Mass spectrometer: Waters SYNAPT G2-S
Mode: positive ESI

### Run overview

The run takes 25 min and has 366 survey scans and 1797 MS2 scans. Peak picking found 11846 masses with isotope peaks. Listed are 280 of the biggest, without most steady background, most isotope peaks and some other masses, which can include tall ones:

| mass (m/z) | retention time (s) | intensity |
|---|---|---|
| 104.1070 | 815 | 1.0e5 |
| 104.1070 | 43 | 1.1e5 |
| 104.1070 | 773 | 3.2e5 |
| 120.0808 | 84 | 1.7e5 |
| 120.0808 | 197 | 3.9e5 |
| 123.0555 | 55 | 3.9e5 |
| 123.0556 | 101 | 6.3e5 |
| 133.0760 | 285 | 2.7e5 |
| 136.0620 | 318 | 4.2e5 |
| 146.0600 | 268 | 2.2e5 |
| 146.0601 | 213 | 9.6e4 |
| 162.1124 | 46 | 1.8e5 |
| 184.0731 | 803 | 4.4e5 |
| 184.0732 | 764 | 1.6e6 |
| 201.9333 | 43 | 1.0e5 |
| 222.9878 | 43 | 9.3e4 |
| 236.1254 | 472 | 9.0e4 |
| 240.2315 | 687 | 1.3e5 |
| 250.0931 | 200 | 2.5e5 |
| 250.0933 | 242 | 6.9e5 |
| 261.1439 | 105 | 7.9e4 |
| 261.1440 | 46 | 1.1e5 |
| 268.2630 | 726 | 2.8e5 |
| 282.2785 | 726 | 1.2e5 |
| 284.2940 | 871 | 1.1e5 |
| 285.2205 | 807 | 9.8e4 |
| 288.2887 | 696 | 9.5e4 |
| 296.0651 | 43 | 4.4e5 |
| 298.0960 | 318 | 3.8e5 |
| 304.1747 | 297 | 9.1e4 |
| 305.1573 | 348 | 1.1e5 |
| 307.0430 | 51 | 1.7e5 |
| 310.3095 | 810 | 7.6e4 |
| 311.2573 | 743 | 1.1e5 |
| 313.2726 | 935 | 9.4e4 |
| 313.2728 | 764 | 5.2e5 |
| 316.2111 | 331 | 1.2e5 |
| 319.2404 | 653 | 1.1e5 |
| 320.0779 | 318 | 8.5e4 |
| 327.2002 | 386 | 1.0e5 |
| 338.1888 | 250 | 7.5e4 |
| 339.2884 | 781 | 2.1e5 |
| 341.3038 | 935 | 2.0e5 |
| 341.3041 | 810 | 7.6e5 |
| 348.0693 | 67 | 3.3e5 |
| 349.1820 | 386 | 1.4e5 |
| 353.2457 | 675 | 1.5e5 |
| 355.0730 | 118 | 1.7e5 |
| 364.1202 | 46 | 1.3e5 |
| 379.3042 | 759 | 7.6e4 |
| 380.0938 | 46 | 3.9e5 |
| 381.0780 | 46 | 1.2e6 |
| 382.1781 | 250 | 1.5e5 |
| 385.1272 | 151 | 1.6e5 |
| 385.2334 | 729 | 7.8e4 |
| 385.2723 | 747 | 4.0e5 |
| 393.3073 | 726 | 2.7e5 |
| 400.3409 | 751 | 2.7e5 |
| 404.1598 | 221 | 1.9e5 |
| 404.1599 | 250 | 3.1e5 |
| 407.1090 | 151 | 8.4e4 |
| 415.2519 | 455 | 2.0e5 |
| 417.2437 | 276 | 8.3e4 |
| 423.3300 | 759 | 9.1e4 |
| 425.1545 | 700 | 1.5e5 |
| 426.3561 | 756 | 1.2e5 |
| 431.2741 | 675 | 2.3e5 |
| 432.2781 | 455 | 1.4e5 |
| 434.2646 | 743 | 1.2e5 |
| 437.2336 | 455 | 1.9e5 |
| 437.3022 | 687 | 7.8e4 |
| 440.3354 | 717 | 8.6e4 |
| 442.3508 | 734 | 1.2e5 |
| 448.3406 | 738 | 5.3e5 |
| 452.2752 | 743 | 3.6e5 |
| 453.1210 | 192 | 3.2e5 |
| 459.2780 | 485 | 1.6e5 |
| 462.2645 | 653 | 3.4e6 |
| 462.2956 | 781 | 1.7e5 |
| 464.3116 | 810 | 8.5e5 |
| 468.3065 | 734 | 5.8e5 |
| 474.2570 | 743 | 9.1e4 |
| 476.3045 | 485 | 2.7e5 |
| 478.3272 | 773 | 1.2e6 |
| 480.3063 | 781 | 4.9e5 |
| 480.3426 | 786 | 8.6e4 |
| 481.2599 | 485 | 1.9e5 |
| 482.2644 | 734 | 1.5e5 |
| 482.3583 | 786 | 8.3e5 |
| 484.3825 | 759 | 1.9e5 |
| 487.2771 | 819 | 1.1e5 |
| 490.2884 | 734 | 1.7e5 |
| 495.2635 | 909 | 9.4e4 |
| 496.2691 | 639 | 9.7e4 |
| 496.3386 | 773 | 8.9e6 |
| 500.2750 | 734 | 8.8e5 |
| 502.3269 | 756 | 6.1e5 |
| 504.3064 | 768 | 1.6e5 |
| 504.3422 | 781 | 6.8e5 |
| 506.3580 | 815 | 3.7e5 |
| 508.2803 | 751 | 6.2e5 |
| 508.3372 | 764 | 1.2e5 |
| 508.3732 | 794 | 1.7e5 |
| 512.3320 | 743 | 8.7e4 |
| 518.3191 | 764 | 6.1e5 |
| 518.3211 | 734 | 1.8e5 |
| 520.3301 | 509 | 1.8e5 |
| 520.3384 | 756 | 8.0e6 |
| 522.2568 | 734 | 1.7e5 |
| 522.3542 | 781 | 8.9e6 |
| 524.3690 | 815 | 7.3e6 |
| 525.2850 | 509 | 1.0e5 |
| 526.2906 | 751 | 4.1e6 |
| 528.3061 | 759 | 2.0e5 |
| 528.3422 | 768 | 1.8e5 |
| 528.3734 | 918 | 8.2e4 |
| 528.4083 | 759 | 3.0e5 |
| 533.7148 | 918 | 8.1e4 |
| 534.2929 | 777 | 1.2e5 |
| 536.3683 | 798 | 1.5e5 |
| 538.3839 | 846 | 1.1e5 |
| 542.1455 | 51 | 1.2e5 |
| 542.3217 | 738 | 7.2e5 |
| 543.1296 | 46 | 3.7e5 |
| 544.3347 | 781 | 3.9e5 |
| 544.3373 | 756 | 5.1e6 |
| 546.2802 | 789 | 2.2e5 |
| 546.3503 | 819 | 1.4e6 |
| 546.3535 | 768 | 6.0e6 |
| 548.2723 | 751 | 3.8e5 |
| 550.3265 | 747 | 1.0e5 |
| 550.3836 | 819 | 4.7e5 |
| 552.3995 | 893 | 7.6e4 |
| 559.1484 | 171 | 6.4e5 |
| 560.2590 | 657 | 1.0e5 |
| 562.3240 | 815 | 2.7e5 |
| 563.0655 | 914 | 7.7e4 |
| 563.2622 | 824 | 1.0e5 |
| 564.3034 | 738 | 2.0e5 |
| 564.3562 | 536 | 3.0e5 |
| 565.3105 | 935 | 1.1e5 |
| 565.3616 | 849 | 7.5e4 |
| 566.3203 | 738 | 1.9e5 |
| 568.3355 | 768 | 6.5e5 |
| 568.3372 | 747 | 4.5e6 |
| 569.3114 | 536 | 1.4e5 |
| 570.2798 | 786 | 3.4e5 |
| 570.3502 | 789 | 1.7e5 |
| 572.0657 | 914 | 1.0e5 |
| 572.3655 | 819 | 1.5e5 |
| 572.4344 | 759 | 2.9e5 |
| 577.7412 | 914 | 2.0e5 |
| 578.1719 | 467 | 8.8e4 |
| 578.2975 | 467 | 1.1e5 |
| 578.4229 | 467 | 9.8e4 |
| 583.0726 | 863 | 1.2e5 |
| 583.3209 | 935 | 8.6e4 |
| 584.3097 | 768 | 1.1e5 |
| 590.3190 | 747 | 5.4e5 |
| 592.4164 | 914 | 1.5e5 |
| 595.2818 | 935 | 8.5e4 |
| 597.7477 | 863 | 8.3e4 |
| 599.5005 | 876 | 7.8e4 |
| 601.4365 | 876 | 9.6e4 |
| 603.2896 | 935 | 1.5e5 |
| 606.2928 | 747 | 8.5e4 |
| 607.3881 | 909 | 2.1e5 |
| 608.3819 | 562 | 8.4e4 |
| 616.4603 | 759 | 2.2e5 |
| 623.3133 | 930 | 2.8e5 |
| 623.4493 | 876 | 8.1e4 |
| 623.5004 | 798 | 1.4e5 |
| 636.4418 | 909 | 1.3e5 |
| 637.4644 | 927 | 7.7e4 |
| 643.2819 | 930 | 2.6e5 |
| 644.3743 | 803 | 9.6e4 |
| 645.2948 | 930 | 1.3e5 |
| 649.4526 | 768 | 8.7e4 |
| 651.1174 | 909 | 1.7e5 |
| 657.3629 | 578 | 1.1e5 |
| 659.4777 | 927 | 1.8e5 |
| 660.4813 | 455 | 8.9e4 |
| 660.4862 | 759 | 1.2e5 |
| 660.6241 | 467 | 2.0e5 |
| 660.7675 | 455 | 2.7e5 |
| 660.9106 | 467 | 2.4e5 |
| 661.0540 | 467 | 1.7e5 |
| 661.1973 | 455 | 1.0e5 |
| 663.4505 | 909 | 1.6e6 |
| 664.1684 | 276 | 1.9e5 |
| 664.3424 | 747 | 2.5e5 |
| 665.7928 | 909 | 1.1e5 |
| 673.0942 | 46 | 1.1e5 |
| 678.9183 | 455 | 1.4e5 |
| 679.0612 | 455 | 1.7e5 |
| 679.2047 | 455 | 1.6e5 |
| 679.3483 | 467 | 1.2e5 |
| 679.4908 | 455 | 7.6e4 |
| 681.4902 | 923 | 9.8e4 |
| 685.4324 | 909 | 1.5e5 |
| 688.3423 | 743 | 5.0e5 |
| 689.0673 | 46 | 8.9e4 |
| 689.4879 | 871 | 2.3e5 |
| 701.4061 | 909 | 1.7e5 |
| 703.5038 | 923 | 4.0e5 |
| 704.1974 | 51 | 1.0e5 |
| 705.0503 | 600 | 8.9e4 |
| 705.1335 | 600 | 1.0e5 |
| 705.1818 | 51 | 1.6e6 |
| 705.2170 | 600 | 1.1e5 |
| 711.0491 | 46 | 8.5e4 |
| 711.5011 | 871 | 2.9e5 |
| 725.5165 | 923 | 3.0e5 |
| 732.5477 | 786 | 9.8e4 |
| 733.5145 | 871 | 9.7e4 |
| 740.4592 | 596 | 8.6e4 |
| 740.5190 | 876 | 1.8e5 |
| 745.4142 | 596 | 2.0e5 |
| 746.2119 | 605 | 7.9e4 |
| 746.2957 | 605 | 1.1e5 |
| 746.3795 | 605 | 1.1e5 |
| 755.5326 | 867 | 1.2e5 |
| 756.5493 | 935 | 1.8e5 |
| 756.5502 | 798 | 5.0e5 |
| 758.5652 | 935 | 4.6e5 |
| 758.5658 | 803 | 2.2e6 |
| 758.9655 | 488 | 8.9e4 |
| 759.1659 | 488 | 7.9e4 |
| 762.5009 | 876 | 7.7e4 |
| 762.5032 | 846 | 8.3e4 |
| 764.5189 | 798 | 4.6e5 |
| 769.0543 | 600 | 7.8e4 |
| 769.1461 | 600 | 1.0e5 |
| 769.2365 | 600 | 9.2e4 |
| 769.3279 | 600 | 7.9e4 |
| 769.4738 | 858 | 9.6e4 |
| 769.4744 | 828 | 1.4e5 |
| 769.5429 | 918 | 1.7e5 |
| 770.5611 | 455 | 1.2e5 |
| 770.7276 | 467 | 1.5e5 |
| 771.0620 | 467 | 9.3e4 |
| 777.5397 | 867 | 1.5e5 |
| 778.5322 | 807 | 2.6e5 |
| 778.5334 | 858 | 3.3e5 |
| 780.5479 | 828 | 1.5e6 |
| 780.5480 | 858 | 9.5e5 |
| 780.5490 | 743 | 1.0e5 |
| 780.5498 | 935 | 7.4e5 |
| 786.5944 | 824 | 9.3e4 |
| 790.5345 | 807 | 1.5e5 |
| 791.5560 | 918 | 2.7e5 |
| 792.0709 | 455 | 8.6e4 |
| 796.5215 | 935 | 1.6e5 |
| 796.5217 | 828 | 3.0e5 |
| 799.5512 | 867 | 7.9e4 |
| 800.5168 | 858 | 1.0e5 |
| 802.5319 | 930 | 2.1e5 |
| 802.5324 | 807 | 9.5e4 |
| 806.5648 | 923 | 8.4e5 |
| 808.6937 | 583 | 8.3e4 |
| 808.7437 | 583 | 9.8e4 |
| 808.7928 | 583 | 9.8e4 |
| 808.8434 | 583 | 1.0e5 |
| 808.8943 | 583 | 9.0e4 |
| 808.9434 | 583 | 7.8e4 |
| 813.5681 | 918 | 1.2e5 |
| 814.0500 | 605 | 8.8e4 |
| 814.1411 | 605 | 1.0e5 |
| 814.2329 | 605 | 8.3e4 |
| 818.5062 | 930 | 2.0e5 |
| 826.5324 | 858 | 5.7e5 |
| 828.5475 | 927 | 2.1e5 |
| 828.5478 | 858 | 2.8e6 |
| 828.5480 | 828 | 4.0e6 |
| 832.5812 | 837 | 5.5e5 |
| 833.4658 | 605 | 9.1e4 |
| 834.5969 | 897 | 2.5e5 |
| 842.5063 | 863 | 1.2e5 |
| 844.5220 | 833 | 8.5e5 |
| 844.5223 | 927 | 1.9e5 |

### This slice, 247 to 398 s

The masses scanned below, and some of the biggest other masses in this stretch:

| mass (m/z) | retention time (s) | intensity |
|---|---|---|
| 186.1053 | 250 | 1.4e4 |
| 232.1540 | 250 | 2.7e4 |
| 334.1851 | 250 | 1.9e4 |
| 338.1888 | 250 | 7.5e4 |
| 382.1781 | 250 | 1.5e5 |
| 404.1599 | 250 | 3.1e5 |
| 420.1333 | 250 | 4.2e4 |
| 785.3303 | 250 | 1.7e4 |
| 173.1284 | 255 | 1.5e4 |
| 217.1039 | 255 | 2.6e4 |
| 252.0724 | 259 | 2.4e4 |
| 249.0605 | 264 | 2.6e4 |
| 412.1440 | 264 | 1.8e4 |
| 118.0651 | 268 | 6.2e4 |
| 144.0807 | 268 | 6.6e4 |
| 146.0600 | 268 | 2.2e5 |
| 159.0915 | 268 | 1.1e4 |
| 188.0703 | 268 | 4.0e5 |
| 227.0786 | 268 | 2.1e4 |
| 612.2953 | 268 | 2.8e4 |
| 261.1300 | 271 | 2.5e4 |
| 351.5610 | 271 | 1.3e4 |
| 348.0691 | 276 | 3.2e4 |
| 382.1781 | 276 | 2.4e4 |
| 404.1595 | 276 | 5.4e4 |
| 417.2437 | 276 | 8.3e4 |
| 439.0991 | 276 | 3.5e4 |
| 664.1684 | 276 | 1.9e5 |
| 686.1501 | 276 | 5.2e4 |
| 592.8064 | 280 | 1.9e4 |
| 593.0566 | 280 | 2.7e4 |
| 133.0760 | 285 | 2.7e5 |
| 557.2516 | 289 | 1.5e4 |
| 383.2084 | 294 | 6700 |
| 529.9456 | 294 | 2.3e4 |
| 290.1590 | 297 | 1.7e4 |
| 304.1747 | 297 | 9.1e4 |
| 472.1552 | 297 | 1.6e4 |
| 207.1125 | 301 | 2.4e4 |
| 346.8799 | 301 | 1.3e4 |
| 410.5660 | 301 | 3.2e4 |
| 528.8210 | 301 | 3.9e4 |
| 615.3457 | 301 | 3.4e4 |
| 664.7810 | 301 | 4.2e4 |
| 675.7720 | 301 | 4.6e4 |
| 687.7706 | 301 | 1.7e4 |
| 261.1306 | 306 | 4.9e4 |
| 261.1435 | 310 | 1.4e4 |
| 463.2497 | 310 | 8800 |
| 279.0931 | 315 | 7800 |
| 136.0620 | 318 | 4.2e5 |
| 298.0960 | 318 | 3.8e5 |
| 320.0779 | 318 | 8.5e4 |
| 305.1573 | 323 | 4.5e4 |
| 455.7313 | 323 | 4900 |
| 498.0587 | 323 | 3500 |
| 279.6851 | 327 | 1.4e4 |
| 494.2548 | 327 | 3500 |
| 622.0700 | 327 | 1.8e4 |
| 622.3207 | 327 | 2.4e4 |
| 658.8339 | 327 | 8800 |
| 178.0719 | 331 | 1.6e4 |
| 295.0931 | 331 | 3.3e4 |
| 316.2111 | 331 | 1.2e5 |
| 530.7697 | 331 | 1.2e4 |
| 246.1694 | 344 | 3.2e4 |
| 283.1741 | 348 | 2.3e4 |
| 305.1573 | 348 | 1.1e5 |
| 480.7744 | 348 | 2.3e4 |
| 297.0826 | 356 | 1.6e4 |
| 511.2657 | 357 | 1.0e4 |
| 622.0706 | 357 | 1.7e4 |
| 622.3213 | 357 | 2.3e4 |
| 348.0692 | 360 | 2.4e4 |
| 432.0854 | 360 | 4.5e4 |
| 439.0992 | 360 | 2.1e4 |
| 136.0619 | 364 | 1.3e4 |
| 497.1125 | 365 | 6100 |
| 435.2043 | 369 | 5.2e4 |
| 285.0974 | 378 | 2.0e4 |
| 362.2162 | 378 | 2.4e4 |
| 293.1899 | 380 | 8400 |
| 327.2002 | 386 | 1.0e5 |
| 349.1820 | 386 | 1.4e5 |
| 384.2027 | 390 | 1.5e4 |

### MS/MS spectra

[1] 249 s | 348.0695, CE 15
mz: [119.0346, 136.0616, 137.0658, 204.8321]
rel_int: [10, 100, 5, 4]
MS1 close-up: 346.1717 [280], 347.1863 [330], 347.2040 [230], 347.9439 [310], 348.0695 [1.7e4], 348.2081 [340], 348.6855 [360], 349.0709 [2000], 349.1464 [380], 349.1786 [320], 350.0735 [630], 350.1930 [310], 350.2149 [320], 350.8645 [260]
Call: [M+H]+ of C10H14N5O7P; probably adenosine 5'-monophosphate, Nc1ncnc2c1ncn2C1OC(COP(=O)(O)O)C(O)C1O or a near isomer. Confidence 0.84.
Chance of each structure for C10H14N5O7P [M+H]+:
- adenosine 5'-monophosphate, Nc1ncnc2c1ncn2C1OC(COP(=O)(O)O)C(O)C1O, p=0.28
- 3'-AMP, Nc1ncnc2c1ncn2C1OC(CO)C(OP(=O)(O)O)C1O, p=0.05
- 2'-Adenylic acid, Nc1ncnc2c1ncn2C1OC(CO)C(O)C1OP(=O)(O)O, p=0.04
- none of these, p=0.63
Fragment ions:
- 136.0616 C5H6N5+

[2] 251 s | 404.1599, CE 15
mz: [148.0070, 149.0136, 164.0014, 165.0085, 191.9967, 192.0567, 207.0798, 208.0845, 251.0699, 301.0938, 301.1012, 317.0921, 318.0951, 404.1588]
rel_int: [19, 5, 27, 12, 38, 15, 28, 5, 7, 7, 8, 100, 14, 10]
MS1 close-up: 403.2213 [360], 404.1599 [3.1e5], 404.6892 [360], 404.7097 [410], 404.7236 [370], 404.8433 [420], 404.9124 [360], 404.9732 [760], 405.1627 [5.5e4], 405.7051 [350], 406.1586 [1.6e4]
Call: Formula candidates: C18H27N3NaO4S+ 0.11. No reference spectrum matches.

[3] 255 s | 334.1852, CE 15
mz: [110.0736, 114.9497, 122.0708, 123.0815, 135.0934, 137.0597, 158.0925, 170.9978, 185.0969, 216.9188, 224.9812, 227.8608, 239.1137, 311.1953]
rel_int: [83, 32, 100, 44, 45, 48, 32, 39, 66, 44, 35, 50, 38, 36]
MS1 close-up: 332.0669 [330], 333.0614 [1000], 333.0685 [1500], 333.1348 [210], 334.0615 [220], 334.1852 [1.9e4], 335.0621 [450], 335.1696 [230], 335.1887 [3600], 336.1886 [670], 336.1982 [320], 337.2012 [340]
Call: Low-mass fragments fit 122.0708 C6H8N3+. Formula: undetermined. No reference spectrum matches.

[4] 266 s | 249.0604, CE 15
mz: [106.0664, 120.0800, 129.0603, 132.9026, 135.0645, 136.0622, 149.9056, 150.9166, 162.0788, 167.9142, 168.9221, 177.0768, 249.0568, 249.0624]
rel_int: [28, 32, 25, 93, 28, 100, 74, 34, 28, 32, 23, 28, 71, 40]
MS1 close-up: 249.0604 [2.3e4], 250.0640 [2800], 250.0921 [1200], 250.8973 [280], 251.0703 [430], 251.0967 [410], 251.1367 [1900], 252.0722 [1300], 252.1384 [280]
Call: Formula: undetermined. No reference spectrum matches.

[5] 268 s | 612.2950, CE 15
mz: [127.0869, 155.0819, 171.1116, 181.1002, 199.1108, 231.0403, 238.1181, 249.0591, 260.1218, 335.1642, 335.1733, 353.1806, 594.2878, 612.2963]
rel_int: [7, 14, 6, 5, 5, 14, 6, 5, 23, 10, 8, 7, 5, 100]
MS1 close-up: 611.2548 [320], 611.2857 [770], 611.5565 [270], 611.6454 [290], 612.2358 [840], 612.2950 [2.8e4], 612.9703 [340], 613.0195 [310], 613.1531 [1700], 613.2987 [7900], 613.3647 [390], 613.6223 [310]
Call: Precursor loses H2O to 594.2878. Low-mass fragments fit 127.0869 C6H11N2O+. Formula: undetermined. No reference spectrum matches.

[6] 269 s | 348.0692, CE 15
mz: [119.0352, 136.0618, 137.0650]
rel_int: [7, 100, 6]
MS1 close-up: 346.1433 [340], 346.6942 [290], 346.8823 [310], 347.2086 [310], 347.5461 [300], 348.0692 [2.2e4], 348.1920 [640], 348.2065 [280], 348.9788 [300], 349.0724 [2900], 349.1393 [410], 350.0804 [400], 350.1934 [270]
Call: [M+H]+ of C10H14N5O7P; probably adenosine 5'-monophosphate, Nc1ncnc2c1ncn2C1OC(COP(=O)(O)O)C(O)C1O or a near isomer. Confidence 0.84.
Chance of each structure for C10H14N5O7P [M+H]+:
- adenosine 5'-monophosphate, Nc1ncnc2c1ncn2C1OC(COP(=O)(O)O)C(O)C1O, p=0.29
- 3'-AMP, Nc1ncnc2c1ncn2C1OC(CO)C(OP(=O)(O)O)C1O, p=0.05
- 2'-Adenylic acid, Nc1ncnc2c1ncn2C1OC(CO)C(O)C1OP(=O)(O)O, p=0.04
- none of these, p=0.62
Fragment ions:
- 119.0352 C5H3N4+
- 136.0618 C5H6N5+

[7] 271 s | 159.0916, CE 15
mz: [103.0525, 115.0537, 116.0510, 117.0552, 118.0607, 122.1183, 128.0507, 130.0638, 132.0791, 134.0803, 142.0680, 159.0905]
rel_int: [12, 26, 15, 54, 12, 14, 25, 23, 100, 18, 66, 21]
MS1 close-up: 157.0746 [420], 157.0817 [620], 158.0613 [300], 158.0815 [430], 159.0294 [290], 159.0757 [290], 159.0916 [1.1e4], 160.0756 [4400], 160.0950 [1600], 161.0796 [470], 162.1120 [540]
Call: Composition C10H11N2+; not identified further. A better scan would help confirm this. Some main peaks are unassigned, so the spectrum may be mixed.

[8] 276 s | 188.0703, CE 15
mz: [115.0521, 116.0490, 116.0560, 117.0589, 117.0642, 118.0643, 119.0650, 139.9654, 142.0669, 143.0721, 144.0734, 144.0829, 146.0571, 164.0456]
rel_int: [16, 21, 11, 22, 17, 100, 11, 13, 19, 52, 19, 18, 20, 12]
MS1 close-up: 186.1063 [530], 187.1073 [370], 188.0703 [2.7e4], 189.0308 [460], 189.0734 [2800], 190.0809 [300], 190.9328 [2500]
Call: Composition C11H10NO2+; not identified further.

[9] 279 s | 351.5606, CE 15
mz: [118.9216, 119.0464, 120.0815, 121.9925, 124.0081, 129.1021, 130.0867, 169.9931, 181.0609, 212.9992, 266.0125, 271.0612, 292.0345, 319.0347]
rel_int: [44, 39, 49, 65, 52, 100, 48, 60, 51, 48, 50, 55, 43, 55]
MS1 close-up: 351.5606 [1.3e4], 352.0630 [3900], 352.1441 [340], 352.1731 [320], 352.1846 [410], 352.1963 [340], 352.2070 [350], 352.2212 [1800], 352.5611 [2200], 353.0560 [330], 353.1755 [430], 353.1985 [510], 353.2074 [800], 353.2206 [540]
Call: Low-mass fragments fit 130.0867 C6H12NO2+, 120.0815 C8H10N+. Formula: undetermined. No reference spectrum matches.

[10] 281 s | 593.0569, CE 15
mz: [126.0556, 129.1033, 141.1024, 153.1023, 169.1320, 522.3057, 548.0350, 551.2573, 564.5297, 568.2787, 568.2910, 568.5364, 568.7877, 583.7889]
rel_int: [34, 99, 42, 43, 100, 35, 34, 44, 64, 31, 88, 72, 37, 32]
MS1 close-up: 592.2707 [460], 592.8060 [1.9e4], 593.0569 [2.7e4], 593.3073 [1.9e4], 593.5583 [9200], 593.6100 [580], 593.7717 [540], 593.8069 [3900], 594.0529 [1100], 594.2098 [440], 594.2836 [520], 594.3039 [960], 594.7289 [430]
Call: Low-mass fragments fit 141.1024 C7H13N2O+, 126.0556 C6H8NO2+. Formula: undetermined. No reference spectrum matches. The spectrum may be mixed.

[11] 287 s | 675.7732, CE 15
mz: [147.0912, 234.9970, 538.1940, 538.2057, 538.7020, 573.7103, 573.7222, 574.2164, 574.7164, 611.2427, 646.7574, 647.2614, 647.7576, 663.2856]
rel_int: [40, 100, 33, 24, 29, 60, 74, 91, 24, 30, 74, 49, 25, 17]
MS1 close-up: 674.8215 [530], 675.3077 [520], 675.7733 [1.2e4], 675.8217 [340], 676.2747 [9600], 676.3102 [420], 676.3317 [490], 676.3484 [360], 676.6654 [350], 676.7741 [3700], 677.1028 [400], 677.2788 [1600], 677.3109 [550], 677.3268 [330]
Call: Low-mass fragments fit 147.0912 C9H11N2+. Formula: undetermined. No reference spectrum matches. The spectrum may be mixed.

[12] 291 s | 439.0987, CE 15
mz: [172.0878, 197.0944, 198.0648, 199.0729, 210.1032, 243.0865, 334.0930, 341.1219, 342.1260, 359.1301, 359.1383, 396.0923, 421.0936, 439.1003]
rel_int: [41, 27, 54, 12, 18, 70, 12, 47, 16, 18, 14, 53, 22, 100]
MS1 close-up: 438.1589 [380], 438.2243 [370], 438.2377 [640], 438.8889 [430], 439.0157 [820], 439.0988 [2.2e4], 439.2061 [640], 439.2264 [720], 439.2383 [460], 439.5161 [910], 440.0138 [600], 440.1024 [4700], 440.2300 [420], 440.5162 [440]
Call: Likely formula C17H19N4O8P ([M+H]+, ion C17H20N4O8P+).

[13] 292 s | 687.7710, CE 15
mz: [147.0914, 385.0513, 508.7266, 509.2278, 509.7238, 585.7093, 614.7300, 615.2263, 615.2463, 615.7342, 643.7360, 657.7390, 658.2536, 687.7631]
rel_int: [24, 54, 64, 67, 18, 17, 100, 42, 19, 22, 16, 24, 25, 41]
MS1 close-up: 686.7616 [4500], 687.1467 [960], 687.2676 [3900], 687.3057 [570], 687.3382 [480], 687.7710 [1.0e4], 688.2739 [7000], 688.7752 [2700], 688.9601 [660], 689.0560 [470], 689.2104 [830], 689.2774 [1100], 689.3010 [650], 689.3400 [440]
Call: Likely multiply charged ion. Another ion of the same compound would help confirm this. Confidence 0.90. The spectrum may be mixed.

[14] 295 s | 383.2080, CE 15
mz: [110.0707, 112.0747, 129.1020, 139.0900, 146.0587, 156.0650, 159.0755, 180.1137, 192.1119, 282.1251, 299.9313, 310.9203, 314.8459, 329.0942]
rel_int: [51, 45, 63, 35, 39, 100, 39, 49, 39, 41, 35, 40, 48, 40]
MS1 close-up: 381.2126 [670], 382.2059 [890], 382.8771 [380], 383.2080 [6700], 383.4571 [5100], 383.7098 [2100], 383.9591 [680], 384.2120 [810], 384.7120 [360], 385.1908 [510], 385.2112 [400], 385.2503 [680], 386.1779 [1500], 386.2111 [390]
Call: Low-mass fragments fit 110.0707 C5H8N3+. Formula: undetermined. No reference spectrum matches. The spectrum may be mixed.

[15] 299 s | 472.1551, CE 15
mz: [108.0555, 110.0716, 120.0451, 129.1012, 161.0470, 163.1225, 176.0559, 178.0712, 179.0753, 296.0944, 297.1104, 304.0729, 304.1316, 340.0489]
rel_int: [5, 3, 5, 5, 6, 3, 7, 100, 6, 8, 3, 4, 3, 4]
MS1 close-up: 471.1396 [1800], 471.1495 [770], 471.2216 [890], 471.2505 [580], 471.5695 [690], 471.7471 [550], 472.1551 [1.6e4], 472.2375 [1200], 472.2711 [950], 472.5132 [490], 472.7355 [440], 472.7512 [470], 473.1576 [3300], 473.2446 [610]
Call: Tentatively 10-Formyldihydrofolate, Nc1nc2c(c(=O)[nH]1)N=C(CN(C=O)c1ccc(C(=O)NC(CCC(=O)O)C(=O)O)cc1)CN2 (C20H21N7O7, [M+H]+). Confidence 0.63.
Chance of each structure for C20H21N7O7 [M+H]+:
- 10-Formyldihydrofolate, Nc1nc2c(c(=O)[nH]1)N=C(CN(C=O)c1ccc(C(=O)NC(CCC(=O)O)C(=O)O)cc1)CN2, p=0.63
- Nc1nc2c(c(=O)[nH]1)N=C(CNc1ccc(C(=O)NC(CCC(=O)OC=O)C(=O)O)cc1)CN2, p=0.11
- Nc1nc2c(c(=O)[nH]1)N(C=O)C(CNc1ccc(C(=O)NC(CCC(=O)O)C(=O)O)cc1)C=N2, p=0.09
- none of these, p=0.17
Fragment ions:
- 108.0555 C5H6N3+
- 120.0451 C7H6NO+
- 178.0712 C6H12NO5+
- 304.0729 C17H10N3O3+ (loss of C3H12N4O4)

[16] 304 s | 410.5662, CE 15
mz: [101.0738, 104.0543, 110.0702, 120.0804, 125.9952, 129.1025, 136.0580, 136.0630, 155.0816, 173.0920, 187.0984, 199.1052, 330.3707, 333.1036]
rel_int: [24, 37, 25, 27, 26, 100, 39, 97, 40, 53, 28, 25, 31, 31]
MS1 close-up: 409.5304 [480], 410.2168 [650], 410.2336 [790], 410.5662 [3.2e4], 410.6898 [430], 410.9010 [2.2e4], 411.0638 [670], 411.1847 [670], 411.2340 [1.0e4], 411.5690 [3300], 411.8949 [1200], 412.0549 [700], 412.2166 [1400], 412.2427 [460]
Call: Low-mass fragments fit 173.0920 C7H13N2O3+, 129.1025 C6H13N2O+, 120.0804 C8H10N+. Formula: undetermined. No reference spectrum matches. The spectrum may be mixed.

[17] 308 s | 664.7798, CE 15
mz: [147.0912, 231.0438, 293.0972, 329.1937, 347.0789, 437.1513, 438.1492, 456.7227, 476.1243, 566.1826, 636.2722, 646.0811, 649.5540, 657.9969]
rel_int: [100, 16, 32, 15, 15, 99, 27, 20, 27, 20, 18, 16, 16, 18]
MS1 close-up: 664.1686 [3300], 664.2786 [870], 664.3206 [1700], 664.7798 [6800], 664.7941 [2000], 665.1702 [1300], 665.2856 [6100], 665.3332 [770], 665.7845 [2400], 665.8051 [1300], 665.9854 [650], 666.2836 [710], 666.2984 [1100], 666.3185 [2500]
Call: Likely multiply charged ion. Another ion of the same compound would help confirm this. Confidence 0.90. The spectrum may be mixed.

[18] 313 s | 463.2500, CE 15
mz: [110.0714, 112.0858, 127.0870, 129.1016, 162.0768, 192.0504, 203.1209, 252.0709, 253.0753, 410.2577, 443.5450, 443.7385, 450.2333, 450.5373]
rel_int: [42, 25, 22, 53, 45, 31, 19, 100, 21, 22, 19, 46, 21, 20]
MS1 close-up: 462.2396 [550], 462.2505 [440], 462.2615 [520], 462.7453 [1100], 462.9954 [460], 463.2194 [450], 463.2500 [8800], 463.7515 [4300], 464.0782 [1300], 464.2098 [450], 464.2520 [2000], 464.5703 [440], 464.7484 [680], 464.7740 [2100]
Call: Low-mass fragments fit 127.0870 C6H11N2O+. Formula: undetermined. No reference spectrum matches. The spectrum may be mixed.

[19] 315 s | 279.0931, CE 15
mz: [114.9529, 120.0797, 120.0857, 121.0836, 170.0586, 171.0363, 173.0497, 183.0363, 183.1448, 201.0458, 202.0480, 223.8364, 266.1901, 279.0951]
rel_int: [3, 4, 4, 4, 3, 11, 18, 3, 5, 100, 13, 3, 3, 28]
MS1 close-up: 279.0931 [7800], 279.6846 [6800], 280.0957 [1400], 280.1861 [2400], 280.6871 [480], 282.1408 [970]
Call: [M+H]+ of C18H15OP, probably Triphenylphosphine oxide, O=P(c1ccccc1)(c1ccccc1)c1ccccc1. Confidence 0.71. The spectrum may be mixed.
Chance of each structure for C18H15OP [M+H]+:
- Triphenylphosphine oxide, O=P(c1ccccc1)(c1ccccc1)c1ccccc1, p=0.71
- none of these, p=0.29
Fragment ions:
- 201.0458 C12H10OP+ (loss of C6H6)
- 279.0951 C18H16OP+ (precursor)

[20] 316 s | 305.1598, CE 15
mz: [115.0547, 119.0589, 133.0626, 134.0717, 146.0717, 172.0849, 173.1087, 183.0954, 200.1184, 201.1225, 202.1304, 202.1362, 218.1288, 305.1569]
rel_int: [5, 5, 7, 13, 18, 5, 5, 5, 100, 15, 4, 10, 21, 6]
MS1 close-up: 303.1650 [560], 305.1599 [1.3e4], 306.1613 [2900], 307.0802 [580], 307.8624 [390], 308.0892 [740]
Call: Formula candidates: C15H21N4O3+ 0.41. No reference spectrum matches.

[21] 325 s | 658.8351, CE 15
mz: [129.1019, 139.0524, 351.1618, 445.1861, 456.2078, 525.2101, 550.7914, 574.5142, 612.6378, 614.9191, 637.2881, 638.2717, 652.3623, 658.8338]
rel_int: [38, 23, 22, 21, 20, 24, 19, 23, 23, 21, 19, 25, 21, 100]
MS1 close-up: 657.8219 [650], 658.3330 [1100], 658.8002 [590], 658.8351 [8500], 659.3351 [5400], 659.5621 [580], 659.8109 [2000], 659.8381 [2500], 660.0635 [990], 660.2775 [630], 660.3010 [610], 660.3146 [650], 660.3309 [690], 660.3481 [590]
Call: Likely multiply charged ion. Another ion of the same compound would help confirm this. Confidence 0.90. The spectrum may be mixed.

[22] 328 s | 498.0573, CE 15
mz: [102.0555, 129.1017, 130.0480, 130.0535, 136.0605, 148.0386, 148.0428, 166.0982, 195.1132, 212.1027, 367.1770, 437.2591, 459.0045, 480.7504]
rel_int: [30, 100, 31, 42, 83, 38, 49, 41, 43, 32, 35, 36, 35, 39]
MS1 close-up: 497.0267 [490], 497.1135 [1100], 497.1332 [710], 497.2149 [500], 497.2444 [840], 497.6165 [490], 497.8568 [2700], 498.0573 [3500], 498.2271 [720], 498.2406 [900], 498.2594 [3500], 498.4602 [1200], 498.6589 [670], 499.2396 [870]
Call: Low-mass fragments fit 102.0555 C4H8NO2+. Formula: undetermined. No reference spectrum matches. The spectrum may be mixed.

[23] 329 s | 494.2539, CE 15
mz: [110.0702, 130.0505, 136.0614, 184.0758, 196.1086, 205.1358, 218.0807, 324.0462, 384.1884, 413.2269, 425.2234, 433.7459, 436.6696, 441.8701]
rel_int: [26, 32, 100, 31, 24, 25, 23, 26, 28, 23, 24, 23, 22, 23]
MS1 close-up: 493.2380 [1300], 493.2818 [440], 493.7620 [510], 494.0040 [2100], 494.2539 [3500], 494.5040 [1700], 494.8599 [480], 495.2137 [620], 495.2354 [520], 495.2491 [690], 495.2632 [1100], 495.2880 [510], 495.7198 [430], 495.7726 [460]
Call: Low-mass fragments fit 130.0505 C5H8NO3+. Formula: undetermined. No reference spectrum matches. The spectrum may be mixed.

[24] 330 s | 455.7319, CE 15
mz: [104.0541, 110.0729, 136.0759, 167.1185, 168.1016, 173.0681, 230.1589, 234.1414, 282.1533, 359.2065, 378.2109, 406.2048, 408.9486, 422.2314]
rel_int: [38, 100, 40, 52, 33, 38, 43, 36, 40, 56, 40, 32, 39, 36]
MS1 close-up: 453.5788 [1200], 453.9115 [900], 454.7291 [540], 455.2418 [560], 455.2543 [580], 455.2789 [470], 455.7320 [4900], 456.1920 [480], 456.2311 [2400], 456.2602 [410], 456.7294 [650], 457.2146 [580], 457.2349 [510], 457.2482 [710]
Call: Low-mass fragments fit 167.1185 C9H15N2O+, 136.0759 C8H10NO+. Formula: undetermined. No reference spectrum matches. The spectrum may be mixed.

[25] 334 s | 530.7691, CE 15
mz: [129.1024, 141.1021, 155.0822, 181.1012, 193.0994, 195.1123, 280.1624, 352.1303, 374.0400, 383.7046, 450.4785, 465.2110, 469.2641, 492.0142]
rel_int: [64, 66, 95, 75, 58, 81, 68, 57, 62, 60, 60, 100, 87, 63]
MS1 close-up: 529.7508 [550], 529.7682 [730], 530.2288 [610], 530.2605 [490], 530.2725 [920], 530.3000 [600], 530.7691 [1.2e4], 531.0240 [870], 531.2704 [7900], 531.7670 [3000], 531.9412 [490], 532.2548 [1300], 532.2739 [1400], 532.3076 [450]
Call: Likely multiply charged ion. Another ion of the same compound would help confirm this. Confidence 0.90. The spectrum may be mixed.

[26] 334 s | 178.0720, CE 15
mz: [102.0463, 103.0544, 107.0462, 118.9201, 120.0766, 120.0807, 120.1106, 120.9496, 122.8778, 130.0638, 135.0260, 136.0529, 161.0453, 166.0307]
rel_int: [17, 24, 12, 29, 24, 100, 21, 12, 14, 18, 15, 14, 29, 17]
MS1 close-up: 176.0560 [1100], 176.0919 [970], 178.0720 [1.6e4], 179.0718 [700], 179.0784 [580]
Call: Tentative composition C7H8N5O+. A better scan would help confirm this. Some main peaks are unassigned, so the spectrum may be mixed.

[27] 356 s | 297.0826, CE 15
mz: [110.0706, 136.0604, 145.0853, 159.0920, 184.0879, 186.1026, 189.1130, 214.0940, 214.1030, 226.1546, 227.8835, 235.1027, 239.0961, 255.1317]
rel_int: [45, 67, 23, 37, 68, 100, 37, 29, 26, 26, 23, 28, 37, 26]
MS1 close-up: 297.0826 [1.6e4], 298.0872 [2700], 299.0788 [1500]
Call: Low-mass fragments fit 110.0706 C5H8N3+. Formula: undetermined. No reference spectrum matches.

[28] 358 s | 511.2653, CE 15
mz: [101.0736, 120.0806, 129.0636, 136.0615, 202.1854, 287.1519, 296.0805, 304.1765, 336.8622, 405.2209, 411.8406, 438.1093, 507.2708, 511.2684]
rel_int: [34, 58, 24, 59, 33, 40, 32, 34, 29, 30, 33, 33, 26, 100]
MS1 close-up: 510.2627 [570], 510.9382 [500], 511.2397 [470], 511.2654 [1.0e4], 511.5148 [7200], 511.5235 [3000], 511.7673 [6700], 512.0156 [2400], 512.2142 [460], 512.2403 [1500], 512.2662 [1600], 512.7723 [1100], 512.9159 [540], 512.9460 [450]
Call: Likely multiply charged ion. Another ion of the same compound would help confirm this. Confidence 0.90. The spectrum may be mixed.

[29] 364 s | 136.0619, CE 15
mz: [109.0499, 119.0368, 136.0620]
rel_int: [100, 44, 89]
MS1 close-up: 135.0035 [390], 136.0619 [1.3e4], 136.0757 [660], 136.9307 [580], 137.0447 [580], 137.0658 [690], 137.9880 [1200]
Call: Composition C5H6N5+; not identified further. A better scan would help confirm this.

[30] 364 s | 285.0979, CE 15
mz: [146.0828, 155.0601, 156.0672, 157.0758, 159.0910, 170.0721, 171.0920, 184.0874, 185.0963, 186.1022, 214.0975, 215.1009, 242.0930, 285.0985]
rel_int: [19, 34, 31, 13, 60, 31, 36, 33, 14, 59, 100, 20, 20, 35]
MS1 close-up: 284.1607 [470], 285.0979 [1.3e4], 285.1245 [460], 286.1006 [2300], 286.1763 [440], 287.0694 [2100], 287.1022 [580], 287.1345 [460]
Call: Precursor loses HNCO to 242.0930. Low-mass fragments fit 171.0920 C11H11N2+, 159.0910 C10H11N2+, 157.0758 C10H9N2+. Formula: undetermined. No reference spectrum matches.

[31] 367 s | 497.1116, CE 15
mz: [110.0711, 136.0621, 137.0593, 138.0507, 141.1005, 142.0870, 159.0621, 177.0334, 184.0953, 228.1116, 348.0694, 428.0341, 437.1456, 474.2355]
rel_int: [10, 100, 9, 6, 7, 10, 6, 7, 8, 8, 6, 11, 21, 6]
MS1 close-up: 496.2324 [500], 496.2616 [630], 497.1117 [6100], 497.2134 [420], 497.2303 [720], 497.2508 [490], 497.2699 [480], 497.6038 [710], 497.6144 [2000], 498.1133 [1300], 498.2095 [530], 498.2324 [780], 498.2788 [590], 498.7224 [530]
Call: Low-mass fragments fit 142.0870 C7H12NO2+, 110.0711 C5H8N3+. Formula: undetermined. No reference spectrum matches. The spectrum may be mixed.

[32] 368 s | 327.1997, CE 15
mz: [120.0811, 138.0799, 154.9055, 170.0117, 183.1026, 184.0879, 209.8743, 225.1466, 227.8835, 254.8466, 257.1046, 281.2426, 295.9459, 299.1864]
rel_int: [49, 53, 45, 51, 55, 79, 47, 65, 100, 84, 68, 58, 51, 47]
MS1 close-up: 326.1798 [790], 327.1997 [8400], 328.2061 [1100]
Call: Low-mass fragments fit 120.0811 C8H10N+. Formula: undetermined. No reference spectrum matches.

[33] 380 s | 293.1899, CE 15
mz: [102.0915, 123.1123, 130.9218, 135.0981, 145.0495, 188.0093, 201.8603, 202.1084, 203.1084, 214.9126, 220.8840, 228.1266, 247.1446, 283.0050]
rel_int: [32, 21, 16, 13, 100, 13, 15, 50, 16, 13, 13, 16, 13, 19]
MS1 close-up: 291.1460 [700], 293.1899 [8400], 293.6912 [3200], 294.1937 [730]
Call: Low-mass fragments fit 102.0915 C5H12NO+. Formula: undetermined. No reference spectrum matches.

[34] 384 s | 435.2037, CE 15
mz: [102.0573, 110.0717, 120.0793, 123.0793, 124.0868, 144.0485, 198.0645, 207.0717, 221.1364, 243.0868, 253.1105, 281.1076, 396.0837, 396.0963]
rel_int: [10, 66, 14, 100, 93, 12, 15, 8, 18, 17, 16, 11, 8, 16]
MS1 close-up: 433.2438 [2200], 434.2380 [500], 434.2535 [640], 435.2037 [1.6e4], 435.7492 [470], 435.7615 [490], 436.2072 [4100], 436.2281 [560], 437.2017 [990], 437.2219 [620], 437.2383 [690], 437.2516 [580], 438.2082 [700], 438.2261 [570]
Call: Low-mass fragments fit 124.0868 C6H10N3+. Formula candidates: C21H31N4O4S+ 0.29. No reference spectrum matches.

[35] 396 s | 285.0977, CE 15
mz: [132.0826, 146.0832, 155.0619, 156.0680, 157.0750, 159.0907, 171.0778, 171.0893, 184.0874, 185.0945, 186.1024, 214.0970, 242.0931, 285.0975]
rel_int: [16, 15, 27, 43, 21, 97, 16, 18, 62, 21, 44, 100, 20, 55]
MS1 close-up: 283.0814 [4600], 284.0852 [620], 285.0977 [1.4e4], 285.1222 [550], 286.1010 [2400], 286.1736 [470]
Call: Precursor loses HNCO to 242.0931. Formula: undetermined. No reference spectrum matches.

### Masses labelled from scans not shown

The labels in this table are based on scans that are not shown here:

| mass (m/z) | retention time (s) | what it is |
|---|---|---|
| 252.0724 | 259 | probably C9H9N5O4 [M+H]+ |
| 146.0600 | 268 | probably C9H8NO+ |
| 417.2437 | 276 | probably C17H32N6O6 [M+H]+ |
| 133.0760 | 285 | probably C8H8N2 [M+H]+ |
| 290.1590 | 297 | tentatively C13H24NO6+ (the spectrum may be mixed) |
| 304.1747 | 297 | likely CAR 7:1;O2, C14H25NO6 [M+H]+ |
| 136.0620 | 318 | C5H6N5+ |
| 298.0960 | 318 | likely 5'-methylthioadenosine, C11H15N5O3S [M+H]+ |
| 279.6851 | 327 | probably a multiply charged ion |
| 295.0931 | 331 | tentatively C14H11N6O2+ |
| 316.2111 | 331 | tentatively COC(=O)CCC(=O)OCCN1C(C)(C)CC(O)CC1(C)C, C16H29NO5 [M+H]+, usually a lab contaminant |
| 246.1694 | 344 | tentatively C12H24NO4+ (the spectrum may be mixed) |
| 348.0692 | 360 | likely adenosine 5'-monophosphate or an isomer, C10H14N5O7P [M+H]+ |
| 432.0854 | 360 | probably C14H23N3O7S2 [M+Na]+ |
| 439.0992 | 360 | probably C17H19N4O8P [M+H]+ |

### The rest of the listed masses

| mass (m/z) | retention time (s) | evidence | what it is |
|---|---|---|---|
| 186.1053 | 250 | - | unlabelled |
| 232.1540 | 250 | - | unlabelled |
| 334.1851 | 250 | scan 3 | unlabelled |
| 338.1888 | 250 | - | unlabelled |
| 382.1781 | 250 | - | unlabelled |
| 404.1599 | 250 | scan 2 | unlabelled |
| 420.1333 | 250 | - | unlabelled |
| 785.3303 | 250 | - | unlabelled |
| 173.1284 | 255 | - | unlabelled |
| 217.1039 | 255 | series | likely a PEG-type polymer or detergent, one of a series 44.026 Da apart in neutral mass |
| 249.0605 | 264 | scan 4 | unlabelled |
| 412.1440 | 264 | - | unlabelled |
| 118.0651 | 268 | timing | probably an in-source fragment of the molecule that gives 188.0703 (C11H10NO2+) |
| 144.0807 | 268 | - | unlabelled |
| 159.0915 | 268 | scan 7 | probably C10H11N2+ (the spectrum may be mixed) |
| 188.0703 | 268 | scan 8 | probably C11H10NO2+ |
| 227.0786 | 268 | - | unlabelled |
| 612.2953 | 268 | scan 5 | unlabelled |
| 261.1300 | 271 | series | likely a PEG-type polymer or detergent, one of a series 44.026 Da apart in neutral mass |
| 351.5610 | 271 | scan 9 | unlabelled |
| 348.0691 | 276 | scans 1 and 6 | likely adenosine 5'-monophosphate or an isomer, C10H14N5O7P [M+H]+ |
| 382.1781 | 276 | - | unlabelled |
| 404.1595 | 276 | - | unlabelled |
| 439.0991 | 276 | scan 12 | probably C17H19N4O8P [M+H]+ |
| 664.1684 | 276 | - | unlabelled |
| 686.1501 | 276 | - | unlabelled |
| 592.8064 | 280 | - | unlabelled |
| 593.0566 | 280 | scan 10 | unlabelled |
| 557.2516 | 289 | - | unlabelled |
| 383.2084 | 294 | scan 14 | unlabelled |
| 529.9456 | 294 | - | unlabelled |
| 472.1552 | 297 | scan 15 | tentatively 10-Formyldihydrofolate, C20H21N7O7 [M+H]+ |
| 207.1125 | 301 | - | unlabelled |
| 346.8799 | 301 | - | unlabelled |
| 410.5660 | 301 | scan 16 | unlabelled |
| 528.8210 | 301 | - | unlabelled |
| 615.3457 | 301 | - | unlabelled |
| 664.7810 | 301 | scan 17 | probably a multiply charged ion |
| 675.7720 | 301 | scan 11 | unlabelled |
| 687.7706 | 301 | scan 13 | probably a multiply charged ion |
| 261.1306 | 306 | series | likely a PEG-type polymer or detergent, one of a series 44.026 Da apart in neutral mass |
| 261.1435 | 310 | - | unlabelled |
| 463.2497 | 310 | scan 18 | unlabelled |
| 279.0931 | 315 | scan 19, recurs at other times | likely Triphenylphosphine oxide, C18H15OP [M+H]+ (the spectrum may be mixed), usually a lab contaminant (perhaps background, or a peak's tail) |
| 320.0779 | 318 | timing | probably [M+Na]+ of the molecule that gives 298.0960 (likely 5'-methylthioadenosine) |
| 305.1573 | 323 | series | likely a PEG-type polymer or detergent, one of a series 44.026 Da apart in neutral mass |
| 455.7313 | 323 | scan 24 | unlabelled |
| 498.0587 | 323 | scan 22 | unlabelled |
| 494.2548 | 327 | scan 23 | unlabelled |
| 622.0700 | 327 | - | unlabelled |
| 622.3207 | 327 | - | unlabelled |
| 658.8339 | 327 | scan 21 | probably a multiply charged ion |
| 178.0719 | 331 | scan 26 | tentatively C7H8N5O+ (the spectrum may be mixed) |
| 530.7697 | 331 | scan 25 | probably a multiply charged ion |
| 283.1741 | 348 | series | likely a PEG-type polymer or detergent, one of a series 44.026 Da apart in neutral mass |
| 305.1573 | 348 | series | likely a PEG-type polymer or detergent, one of a series 44.026 Da apart in neutral mass |
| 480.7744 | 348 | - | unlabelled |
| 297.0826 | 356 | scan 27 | unlabelled |
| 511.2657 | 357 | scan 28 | probably a multiply charged ion |
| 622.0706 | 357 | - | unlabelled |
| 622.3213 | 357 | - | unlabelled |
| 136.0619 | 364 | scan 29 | probably C5H6N5+ |
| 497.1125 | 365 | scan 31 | unlabelled |
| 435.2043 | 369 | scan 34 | unlabelled |
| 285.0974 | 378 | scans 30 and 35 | unlabelled |
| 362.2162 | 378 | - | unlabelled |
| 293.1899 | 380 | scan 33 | unlabelled |
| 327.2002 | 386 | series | likely a PEG-type polymer or detergent, one of a series 44.026 Da apart in neutral mass |
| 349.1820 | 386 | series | likely a PEG-type polymer or detergent, one of a series 44.026 Da apart in neutral mass |
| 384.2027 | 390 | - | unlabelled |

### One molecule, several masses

- At 318 s, 2 masses probably come from one molecule, likely 5'-methylthioadenosine (C11H15N5O3S): 298.0960 [M+H]+ and 320.0779 [M+Na]+.